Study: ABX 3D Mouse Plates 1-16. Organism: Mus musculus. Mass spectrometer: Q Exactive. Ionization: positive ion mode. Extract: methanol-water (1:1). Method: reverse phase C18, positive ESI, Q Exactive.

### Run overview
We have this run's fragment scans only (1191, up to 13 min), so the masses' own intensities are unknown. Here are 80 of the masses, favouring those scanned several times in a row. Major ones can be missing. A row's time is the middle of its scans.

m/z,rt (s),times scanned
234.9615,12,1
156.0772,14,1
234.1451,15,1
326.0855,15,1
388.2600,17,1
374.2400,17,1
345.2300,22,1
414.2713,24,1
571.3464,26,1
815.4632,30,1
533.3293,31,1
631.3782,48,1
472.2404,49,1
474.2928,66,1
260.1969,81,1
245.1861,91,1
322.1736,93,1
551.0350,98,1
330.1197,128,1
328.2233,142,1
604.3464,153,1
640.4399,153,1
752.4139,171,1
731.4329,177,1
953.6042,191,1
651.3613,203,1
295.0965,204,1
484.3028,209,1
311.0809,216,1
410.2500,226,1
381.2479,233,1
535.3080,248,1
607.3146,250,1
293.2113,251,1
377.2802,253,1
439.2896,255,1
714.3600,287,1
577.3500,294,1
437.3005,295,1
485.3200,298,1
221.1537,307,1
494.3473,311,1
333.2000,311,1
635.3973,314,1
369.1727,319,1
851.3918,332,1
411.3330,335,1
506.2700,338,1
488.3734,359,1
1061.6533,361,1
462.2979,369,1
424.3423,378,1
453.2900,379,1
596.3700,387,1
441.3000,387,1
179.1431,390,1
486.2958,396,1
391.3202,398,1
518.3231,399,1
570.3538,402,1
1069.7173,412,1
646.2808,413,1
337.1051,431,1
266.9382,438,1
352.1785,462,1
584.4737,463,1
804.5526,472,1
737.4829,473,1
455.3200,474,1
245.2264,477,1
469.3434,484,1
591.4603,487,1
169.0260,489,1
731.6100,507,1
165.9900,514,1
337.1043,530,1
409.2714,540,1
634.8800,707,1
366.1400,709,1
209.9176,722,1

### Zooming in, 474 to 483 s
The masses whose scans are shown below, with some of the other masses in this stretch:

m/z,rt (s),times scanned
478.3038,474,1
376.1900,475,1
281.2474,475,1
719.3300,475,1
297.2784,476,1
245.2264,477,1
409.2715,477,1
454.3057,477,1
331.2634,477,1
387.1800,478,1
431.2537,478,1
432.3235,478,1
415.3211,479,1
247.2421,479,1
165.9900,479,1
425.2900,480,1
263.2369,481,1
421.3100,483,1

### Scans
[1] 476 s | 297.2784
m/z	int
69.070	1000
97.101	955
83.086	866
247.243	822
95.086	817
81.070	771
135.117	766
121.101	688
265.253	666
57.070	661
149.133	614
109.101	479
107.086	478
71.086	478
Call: Tentatively the lipid FA 18:1 methyl ester (C19H36O2, [M+H]+).
Assigned peaks: m/z 57.070 C4H9+; m/z 69.070 C5H9+; m/z 71.086 C5H11+; m/z 81.070 C6H9+; m/z 83.086 C6H11+; m/z 95.086 C7H11+; m/z 97.101 C7H13+; m/z 107.086 C8H11+; m/z 109.101 C8H13+; m/z 121.101 C9H13+; m/z 135.117 C10H15+; m/z 149.133 C11H17+; m/z 247.243 C18H31+; m/z 265.253 C18H33O+ (loss of CH4O)

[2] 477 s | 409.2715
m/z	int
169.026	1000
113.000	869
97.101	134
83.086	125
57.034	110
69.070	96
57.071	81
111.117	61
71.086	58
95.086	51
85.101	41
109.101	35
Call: C20H42O6P+; most likely C20H41O6P as [M+H]+. No structure assigned.
Assigned peaks: m/z 57.034 C3H5O+; m/z 57.071 C4H9+; m/z 69.070 C5H9+; m/z 71.086 C5H11+; m/z 83.086 C6H11+; m/z 85.101 C6H13+; m/z 95.086 C7H11+; m/z 97.101 C7H13+; m/z 111.117 C8H15+; m/z 113.000 CH6O4P+; m/z 169.026 C4H10O5P+
Possible structures for C20H41O6P [M+H]+ (probability): CCCCCCCCCCCCCCCC1OCC(COP(=O)(O)OC)O1 (in silico) 19%; something else 81%

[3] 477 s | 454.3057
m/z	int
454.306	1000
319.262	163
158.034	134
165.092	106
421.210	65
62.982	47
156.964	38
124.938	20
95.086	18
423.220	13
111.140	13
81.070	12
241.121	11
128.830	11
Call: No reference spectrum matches. No formula scored well. By mass alone: 95.086 C7H11+, 81.070 C6H9+.

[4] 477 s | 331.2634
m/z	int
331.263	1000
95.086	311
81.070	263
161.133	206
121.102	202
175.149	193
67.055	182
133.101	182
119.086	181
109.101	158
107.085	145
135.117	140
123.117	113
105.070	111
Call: Tentatively the lipid FA 22:4;O (C22H36O3, [M+H-H2O]+).
Assigned peaks: m/z 67.055 C5H7+; m/z 81.070 C6H9+; m/z 95.086 C7H11+; m/z 105.070 C8H9+; m/z 107.085 C8H11+; m/z 109.101 C8H13+; m/z 119.086 C9H11+; m/z 121.102 C9H13+; m/z 123.117 C9H15+; m/z 133.101 C10H13+; m/z 135.117 C10H15+; m/z 161.133 C12H17+; m/z 175.149 C13H19+; m/z 331.263 precursor

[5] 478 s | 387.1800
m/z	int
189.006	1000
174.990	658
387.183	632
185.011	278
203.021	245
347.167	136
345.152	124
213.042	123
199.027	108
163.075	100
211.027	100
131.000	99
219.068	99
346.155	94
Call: Likely metal adduct ion. A better scan would help confirm this.

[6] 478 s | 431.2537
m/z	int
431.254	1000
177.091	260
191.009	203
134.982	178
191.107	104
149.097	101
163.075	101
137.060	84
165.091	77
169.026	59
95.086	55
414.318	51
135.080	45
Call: Elutes with scan 2, and the two masses fit one molecule, C20H41O6P, as [M+H]+ there and [M+Na]+ here. That would make the ion C20H41NaO6P+.
Assigned peaks: m/z 95.086 C7H11+; m/z 134.982 CH5NaO4P+; m/z 135.080 C9H11O+; m/z 137.060 C8H9O2+; m/z 149.097 C10H13O+; m/z 163.075 C10H11O2+; m/z 165.091 C10H13O2+; m/z 177.091 C11H13O2+; m/z 191.009 C4H9NaO5P+; m/z 191.107 C12H15O2+; m/z 431.254 precursor
Possible structures for C20H41O6P [M+Na]+ (probability): CCCCCCCCCCCCCCCC1OCC(COP(=O)(O)OC)O1 (in silico) 12%; something else 88%

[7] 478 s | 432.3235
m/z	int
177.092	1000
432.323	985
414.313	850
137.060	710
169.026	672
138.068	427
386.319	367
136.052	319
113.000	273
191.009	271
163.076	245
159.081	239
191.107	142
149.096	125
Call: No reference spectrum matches. Formula candidates: C23H47NO4P+ 0.48; C25H42N3O3+ 0.22. Losses from the precursor: H2O to 414.313, CH2O2 to 386.319.

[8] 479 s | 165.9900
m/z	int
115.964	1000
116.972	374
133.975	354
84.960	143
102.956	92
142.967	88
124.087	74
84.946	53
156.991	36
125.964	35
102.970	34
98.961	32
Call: Likely inorganic or metal-containing ion.

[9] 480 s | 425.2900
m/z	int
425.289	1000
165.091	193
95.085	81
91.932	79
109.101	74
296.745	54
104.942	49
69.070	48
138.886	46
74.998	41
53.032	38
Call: Best ion formula, uncertain: C24H41O6+.
Assigned peaks: m/z 69.070 C5H9+; m/z 95.085 C7H11+; m/z 109.101 C8H13+; m/z 165.091 C10H13O2+; m/z 425.289 precursor
Possible structures for C24H40O6 [M+H]+ (probability): CCOC(=O)CC12CCC(O1)C(C)(CCCC(C)C(CC=C(C)C)OC(C)=O)OC2 16%; C=C(C)CCC(OC(C)=O)C(C)CCCC1(C)OCC2(CC(=O)OCC)CCC1O2 12%; something else 72%

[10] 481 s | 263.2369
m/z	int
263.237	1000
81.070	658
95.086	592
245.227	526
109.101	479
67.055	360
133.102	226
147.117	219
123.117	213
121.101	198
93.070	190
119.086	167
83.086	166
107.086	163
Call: Composition C18H31O+; not identified further. Class: Fatty Acyls.
Assigned peaks: m/z 67.055 C5H7+; m/z 81.070 C6H9+; m/z 83.086 C6H11+; m/z 93.070 C7H9+; m/z 95.086 C7H11+; m/z 107.086 C8H11+; m/z 109.101 C8H13+; m/z 119.086 C9H11+; m/z 121.101 C9H13+; m/z 123.117 C9H15+; m/z 133.102 C10H13+; m/z 147.117 C11H15+; m/z 245.227 C18H29+ (loss of H2O); m/z 263.237 precursor

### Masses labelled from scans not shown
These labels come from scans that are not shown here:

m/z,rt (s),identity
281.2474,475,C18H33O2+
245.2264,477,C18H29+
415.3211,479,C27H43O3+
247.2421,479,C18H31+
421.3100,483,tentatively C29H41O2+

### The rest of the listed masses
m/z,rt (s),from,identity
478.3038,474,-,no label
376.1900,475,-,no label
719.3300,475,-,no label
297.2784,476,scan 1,"tentatively FA 18:1 methyl ester, C19H36O2 [M+H]+"
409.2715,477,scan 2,probably C20H41O6P [M+H]+
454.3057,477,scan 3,no label
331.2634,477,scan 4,"tentatively FA 22:4;O, C22H36O3 [M+H-H2O]+"
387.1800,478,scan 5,probably a metal adduct ion
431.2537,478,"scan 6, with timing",probably [M+Na]+ of the molecule that gives 409.2715 (C20H41O6P)
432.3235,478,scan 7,no label
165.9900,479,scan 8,probably an inorganic or metal-containing ion
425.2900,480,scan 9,tentatively C24H41O6+
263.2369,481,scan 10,C18H31O+

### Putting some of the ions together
- At 477 s, 2 masses probably come from one molecule, C20H41O6P: 409.2715 [M+H]+ and 431.2537 [M+Na]+.